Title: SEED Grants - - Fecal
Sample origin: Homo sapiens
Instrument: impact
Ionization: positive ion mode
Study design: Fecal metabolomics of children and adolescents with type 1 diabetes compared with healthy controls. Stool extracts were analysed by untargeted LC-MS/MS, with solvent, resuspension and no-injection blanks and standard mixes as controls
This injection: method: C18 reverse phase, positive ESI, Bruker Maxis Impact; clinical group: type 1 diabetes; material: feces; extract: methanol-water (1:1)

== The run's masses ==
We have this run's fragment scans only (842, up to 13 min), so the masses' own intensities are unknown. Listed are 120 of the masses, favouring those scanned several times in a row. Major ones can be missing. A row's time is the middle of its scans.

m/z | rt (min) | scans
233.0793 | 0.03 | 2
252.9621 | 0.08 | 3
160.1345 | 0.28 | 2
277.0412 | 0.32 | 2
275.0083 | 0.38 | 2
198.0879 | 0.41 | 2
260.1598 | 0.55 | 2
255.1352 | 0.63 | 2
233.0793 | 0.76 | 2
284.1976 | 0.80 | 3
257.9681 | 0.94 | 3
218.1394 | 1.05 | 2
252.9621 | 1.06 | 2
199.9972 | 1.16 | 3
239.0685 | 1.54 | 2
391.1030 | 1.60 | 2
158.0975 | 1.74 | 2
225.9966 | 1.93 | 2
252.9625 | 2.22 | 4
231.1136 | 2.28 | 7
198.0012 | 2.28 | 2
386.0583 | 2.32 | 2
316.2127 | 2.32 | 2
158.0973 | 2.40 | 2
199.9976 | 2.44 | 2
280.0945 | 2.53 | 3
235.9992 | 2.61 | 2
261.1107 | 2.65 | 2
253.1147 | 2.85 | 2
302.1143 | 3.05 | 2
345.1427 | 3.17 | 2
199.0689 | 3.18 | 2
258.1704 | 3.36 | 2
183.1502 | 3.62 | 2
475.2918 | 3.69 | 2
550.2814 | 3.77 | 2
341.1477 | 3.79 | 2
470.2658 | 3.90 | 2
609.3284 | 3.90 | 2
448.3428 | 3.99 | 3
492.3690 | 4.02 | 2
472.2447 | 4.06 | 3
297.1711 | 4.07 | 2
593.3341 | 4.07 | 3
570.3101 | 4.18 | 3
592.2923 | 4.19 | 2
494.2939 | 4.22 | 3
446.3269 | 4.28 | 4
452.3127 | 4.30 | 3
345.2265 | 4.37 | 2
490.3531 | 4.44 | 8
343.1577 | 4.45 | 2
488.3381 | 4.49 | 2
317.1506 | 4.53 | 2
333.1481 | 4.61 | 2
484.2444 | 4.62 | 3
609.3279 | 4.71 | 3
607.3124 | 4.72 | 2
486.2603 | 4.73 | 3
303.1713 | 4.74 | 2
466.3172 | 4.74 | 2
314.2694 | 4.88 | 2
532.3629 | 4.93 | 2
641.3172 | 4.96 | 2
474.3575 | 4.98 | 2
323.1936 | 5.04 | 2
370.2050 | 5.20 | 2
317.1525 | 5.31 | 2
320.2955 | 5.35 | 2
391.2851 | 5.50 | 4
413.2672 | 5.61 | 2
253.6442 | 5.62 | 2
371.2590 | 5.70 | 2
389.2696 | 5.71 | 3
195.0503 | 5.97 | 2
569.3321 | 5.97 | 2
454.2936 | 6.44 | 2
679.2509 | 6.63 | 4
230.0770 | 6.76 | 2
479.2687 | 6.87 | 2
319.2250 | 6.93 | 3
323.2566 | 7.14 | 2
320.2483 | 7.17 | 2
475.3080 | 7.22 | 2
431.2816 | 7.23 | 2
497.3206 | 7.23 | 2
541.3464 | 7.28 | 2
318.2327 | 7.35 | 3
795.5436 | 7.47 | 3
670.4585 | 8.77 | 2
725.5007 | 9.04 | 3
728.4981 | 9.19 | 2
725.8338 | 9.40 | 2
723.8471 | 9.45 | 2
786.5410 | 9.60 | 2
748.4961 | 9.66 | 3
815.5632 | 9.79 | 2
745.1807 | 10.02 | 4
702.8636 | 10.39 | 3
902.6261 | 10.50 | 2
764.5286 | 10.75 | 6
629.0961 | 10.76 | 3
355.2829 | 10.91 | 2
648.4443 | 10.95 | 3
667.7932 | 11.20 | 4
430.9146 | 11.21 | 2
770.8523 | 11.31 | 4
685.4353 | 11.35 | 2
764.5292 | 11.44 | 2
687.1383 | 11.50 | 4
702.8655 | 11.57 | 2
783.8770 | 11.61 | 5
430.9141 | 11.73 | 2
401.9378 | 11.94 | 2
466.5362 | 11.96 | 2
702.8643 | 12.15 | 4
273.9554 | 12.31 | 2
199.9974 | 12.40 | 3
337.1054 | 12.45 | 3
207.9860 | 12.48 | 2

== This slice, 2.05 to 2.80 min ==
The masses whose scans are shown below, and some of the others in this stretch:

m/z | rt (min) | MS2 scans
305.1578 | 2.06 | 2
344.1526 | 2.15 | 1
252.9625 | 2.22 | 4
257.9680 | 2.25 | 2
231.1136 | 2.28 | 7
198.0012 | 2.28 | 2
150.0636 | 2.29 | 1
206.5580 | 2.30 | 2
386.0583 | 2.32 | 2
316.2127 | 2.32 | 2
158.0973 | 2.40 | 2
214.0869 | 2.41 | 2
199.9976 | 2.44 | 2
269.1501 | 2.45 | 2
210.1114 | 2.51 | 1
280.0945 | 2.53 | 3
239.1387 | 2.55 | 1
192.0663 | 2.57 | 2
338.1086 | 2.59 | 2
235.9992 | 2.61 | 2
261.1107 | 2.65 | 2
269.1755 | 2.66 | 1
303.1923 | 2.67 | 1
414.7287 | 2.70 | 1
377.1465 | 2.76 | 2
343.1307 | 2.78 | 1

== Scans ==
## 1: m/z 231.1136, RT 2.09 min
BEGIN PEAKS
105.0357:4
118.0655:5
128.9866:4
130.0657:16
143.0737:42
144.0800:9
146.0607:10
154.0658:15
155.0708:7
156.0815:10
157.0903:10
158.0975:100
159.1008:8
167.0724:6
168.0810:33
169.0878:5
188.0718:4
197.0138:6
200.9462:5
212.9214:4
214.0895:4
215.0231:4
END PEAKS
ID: Neutral formula C13H14N2O2 ([M+H]+); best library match Tetrahydroharman-3-carboxylic acid, SMILES CC1NC(C(=O)O)Cc2c1[nH]c1ccccc21. Class: Alkaloids and derivatives > Harmala alkaloids.
Assigned peaks: 118.0655 C8H8N+ | 130.0657 C9H8N+ indolylmethyl (quinolinium) | 143.0737 C10H9N+• | 146.0607 C9H8NO+ | 154.0658 C11H8N+ | 156.0815 C11H10N+ | 157.0903 C11H11N+• | 158.0975 C11H12N+ | 168.0810 C12H10N+ | 188.0718 C11H10NO2+

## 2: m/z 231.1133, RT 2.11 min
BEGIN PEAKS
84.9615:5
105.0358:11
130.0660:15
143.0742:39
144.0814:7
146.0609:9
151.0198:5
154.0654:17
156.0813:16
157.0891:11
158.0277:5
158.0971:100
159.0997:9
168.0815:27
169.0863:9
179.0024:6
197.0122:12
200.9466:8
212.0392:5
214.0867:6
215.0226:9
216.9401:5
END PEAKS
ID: Level 3: C13H14N2O2 | [M+H]+ | Tetrahydroharman-3-carboxylic acid or isomer | CC1NC(C(=O)O)Cc2c1[nH]c1ccccc21. Class: Alkaloids and derivatives / Harmala alkaloids.
Assigned peaks: 130.0660 C9H8N+ | 143.0742 C10H9N+• | 144.0814 C10H10N+ | 146.0609 C9H8NO+ | 154.0654 C11H8N+ | 156.0813 C11H10N+ | 157.0891 C11H11N+• | 158.0971 C11H12N+ | 168.0815 C12H10N+ | 214.0867 C13H12NO2+

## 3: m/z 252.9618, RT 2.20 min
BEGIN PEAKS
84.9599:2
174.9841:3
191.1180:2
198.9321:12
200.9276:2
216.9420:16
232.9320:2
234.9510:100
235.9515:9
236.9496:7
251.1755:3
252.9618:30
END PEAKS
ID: Likely inorganic or metal-containing ion.

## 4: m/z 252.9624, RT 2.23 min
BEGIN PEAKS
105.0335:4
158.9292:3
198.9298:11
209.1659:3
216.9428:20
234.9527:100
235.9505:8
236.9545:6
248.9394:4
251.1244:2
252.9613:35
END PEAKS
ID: Likely inorganic or metal-containing ion.

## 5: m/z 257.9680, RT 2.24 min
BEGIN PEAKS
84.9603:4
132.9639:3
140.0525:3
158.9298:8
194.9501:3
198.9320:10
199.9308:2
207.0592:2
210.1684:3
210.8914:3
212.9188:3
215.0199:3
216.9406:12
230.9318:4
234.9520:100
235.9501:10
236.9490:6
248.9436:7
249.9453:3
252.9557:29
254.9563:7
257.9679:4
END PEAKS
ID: Likely inorganic or metal-containing ion.

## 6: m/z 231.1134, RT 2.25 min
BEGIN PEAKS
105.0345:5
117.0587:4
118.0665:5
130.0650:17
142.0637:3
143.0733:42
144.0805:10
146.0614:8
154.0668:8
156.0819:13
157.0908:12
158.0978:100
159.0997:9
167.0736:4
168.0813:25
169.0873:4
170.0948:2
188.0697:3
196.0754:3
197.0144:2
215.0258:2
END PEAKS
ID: Putatively Tetrahydroharman-3-carboxylic acid (C13H14N2O2, [M+H]+): c1cccc2[nH]c3c(c12)CC(C(=O)O)NC3C. Class: Harmala alkaloids.
Assigned peaks: 118.0665 C8H8N+ | 130.0650 C9H8N+ indolylmethyl (quinolinium) | 143.0733 C10H9N+• | 144.0805 C10H10N+ | 146.0614 C9H8NO+ | 154.0668 C11H8N+ | 156.0819 C11H10N+ | 158.0978 C11H12N+ | 168.0813 C12H10N+ | 196.0754 C13H10NO+

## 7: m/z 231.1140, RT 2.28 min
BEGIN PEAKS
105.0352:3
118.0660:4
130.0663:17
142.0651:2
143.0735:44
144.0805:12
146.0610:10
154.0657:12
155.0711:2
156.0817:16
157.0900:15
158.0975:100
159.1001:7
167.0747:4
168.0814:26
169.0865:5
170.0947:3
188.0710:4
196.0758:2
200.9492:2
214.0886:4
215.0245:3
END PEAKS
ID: C13H14N2O2, seen as [M+H]+. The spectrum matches Tetrahydroharman-3-carboxylic acid, CC1NC(C(=O)O)Cc2c1[nH]c1ccccc21 (MSI level 2). Class: Alkaloids and derivatives > Harmala alkaloids.
Assigned peaks: 118.0660 C8H8N+ | 130.0663 C9H8N+ indolylmethyl (quinolinium) | 142.0651 C10H8N+ | 143.0735 C10H9N+• | 144.0805 C10H10N+ | 146.0610 C9H8NO+ | 154.0657 C11H8N+ | 156.0817 C11H10N+ | 157.0900 C11H11N+• | 158.0975 C11H12N+ | 168.0814 C12H10N+ | 188.0710 C11H10NO2+ | 196.0758 C13H10NO+ | 214.0886 C13H12NO2+

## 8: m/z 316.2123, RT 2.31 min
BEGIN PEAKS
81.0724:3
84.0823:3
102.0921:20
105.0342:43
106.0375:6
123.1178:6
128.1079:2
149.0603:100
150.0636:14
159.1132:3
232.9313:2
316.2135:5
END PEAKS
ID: Ion C16H30NO5+, likely [M+H]+ of C16H29NO5; structure open. This scan alone may not settle the call.
Chance of each structure for C16H29NO5 [M+H]+: 0.09 COC(=O)CCC(=O)OCCN1C(C)(C)CC(O)CC1(C)C | 0.03 CC1(C)CC(OC(=O)CCCC(=O)O)CC(C)(C)N1CCO (in silico) | 0.88 something else
Assigned peaks: 102.0921 C5H12NO+ | 105.0342 C7H5O+ | 123.1178 C9H15+ | 149.0603 C9H9O2+ | 316.2135 C16H30NO5+ precursor

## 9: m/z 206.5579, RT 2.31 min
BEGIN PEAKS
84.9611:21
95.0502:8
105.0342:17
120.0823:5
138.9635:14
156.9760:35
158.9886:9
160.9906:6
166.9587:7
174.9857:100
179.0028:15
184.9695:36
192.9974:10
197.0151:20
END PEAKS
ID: Likely inorganic or metal-containing ion.

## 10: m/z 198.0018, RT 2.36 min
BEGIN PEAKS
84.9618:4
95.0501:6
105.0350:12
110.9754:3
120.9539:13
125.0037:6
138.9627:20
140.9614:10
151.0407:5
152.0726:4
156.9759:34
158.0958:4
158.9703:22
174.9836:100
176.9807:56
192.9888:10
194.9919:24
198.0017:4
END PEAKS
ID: Likely inorganic or metal-containing ion.

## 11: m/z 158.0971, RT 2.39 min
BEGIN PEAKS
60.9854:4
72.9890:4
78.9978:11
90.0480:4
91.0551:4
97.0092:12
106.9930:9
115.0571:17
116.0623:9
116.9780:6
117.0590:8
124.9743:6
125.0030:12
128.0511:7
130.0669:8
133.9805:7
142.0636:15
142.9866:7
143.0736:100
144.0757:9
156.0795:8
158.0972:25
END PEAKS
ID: Best ion formula, uncertain: C11H12N+. May be an in-source fragment.
Assigned peaks: 91.0551 C7H7+ | 128.0511 C9H6N+ | 130.0669 C9H8N+ | 143.0736 C10H9N+• | 158.0972 C11H12N+ precursor

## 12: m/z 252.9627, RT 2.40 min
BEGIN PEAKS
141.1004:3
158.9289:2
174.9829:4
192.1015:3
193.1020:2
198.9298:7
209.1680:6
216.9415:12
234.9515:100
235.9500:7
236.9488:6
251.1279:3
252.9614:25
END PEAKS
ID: Likely inorganic or metal-containing ion.

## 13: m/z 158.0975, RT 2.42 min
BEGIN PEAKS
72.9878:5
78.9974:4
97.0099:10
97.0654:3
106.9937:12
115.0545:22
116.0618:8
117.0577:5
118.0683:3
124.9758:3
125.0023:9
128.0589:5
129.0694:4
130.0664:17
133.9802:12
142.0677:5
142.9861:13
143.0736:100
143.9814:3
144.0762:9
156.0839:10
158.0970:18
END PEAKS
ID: Best ion formula, uncertain: C11H12N+. May be an in-source fragment.
Assigned peaks: 115.0545 C9H7+ | 130.0664 C9H8N+ | 143.0736 C10H9N+• | 158.0970 C11H12N+ precursor

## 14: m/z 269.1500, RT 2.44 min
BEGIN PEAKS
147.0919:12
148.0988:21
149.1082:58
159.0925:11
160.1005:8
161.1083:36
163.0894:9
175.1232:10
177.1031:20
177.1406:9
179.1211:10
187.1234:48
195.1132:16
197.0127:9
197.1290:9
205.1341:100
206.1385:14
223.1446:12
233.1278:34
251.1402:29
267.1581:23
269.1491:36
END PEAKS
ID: Ion C13H21N2O4+, likely [M+H]+ of C13H20N2O4; structure open.
Assigned peaks: 147.0919 C9H11N2+ | 148.0988 C6H14NO3+ | 149.1082 C9H13N2+ | 159.0925 C10H11N2+ | 161.1083 C10H13N2+ | 175.1232 C11H15N2+ | 177.1031 C10H13N2O+ | 177.1406 C11H17N2+ | 187.1234 C12H15N2+ | 195.1132 C10H15N2O2+ | 197.1290 C10H17N2O2+ | 205.1341 C12H17N2O+ | 223.1446 C12H19N2O2+ | 251.1402 C13H19N2O3+ | 269.1491 C13H21N2O4+ precursor

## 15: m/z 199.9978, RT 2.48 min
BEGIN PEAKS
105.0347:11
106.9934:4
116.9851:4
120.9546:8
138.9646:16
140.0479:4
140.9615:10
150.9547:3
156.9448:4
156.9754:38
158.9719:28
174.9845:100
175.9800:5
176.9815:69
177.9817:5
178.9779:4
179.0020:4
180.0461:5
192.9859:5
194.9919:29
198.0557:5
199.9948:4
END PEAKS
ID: Likely inorganic or metal-containing ion.

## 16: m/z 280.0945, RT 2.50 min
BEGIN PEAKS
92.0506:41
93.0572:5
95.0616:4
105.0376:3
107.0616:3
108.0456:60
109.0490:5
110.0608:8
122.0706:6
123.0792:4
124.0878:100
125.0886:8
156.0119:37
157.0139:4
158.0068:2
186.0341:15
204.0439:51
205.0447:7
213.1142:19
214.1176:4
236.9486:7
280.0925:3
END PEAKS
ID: Fragments with one fitting formula: 108.0456 C6H6NO+, 92.0506 C6H6N+. Formula: undetermined. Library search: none.

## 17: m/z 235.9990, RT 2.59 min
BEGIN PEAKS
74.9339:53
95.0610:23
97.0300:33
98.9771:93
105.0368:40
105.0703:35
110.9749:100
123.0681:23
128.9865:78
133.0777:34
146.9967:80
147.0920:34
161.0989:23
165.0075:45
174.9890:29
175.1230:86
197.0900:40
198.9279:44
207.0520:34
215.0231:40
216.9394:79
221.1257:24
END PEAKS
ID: Fragments with one fitting formula: 97.0300 C5H5O2+. Formula: undetermined. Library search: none.

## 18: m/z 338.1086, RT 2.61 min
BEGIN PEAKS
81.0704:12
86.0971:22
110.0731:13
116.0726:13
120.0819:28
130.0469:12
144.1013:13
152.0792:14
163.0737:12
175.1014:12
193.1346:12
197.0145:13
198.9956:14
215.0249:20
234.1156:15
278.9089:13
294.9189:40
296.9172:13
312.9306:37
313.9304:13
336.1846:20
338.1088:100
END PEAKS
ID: Fragments with one fitting formula: 120.0819 C8H10N+, 86.0971 C5H12N+, 81.0704 C6H9+. Often a marker: 120.0819 (phenylalanine immonium), 86.0971 (leucine or isoleucine immonium); isomers are possible. Formula: undetermined. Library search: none.

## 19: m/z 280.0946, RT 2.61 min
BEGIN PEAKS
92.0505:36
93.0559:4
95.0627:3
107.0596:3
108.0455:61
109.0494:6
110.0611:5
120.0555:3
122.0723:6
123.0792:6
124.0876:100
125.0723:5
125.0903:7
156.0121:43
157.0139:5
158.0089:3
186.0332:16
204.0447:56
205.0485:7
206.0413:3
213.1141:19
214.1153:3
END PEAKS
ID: Fragments with one fitting formula: 108.0455 C6H6NO+, 92.0505 C6H6N+. Formula: undetermined. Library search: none.

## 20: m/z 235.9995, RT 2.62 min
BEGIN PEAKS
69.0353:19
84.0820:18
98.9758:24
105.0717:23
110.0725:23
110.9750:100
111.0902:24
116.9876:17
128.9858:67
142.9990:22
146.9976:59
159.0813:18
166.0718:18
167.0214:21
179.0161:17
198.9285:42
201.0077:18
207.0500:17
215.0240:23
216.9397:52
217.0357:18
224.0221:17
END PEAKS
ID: Fragments with one fitting formula: 142.9990 C5H3O5+. Formula: undetermined. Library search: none.

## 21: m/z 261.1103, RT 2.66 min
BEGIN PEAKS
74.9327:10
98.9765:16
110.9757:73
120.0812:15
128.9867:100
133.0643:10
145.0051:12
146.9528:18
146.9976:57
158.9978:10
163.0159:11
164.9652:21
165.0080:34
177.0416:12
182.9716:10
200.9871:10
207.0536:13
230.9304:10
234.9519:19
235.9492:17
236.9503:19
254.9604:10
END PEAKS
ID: Fragments with one fitting formula: 120.0812 C8H10N+. Often a marker: 120.0812 (phenylalanine immonium); isomers are possible. Formula: undetermined. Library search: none.

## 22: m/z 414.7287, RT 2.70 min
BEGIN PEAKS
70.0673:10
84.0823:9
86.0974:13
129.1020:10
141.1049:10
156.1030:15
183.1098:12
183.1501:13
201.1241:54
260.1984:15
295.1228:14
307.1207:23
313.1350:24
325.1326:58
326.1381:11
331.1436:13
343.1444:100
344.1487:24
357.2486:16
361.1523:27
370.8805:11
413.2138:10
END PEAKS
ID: Fragments with one fitting formula: 86.0974 C5H12N+, 84.0823 C5H10N+. Formula: undetermined. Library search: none.

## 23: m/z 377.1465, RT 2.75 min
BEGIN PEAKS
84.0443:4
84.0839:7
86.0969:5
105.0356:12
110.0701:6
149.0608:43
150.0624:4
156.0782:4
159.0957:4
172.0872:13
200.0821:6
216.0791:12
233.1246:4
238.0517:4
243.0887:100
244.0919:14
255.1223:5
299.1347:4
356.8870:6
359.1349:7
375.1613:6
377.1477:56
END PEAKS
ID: Likely Riboflavin, Cc1cc2nc3c(=O)[nH]c(=O)nc-3n(CC(O)C(O)C(O)CO)c2cc1C (C17H20N4O6, [M+H]+). Likely class: Pteridines and derivatives.
Chance of each structure for C17H20N4O6 [M+H]+: 0.78 Riboflavin, Cc1cc2nc3c(=O)[nH]c(=O)nc-3n(CC(O)C(O)C(O)CO)c2cc1C | 0.07 Cc1cc2nc(-c3nnco3)c(=O)n(CC(O)C(O)C(O)CO)c2cc1C | 0.05 Cc1cc2nc3[nH]c(=O)n(CC(O)C(O)C(O)CO)c(=O)c3nc2cc1C | 0.03 Cc1cccc2c1nc1c(=O)n(C)c(=O)nc-1n2CC(O)C(O)C(O)CO | 0.07 something else
Assigned peaks: 84.0443 C4H6NO+ | 86.0969 C5H12N+ | 149.0608 C9H9O2+ | 156.0782 C6H10N3O2+ | 172.0872 C10H10N3+ | 200.0821 C11H10N3O+ | 238.0517 C14H8NO3+ | 359.1349 C17H19N4O5+ | 377.1477 C17H21N4O6+ precursor

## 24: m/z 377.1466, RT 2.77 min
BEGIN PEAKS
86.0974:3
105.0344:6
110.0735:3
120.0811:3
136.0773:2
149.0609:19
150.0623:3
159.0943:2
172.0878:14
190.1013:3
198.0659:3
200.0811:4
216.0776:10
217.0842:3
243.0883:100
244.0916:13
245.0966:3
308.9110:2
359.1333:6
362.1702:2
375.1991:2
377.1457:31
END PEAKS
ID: Riboflavin, Cc1cc2nc3c(=O)[nH]c(=O)nc-3n(CC(O)C(O)C(O)CO)c2cc1C; C17H20N4O6, [M+H]+. No standard was run. Likely class: Pteridines and derivatives.
Chance of each structure for C17H20N4O6 [M+H]+: 0.90 Riboflavin, Cc1cc2nc3c(=O)[nH]c(=O)nc-3n(CC(O)C(O)C(O)CO)c2cc1C | 0.10 something else
Assigned peaks: 105.0344 C7H5O+ | 149.0609 C9H9O2+ | 172.0878 C10H10N3+ | 216.0776 C11H10N3O2+ | 377.1457 C17H21N4O6+ precursor

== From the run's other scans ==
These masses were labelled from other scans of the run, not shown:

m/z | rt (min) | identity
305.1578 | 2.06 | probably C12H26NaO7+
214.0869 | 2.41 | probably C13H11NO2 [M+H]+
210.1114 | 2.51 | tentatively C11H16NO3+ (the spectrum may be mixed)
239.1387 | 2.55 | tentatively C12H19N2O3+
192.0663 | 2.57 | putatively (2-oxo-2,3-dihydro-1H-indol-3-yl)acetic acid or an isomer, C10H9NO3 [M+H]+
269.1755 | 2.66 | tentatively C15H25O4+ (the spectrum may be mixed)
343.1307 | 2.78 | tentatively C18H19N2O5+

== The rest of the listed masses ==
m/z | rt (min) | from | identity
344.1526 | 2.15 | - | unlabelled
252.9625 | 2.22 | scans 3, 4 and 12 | probably an inorganic or metal-containing ion
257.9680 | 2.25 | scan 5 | probably an inorganic or metal-containing ion
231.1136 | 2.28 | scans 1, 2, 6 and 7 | putatively Tetrahydroharman-3-carboxylic acid, C13H14N2O2 [M+H]+
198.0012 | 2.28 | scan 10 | probably an inorganic or metal-containing ion
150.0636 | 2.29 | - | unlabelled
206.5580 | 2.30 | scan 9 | probably an inorganic or metal-containing ion
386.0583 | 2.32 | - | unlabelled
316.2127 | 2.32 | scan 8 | probably C16H29NO5 [M+H]+
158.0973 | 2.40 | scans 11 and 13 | tentatively C11H12N+
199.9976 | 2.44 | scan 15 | probably an inorganic or metal-containing ion
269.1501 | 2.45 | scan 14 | probably C13H20N2O4 [M+H]+
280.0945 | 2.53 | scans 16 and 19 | unlabelled
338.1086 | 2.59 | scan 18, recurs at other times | unlabelled (perhaps background, or a peak's tail)
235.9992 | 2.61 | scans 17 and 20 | unlabelled
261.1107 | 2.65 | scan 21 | unlabelled
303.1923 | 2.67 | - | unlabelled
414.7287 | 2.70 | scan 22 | unlabelled
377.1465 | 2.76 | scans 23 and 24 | likely Riboflavin, C17H20N4O6 [M+H]+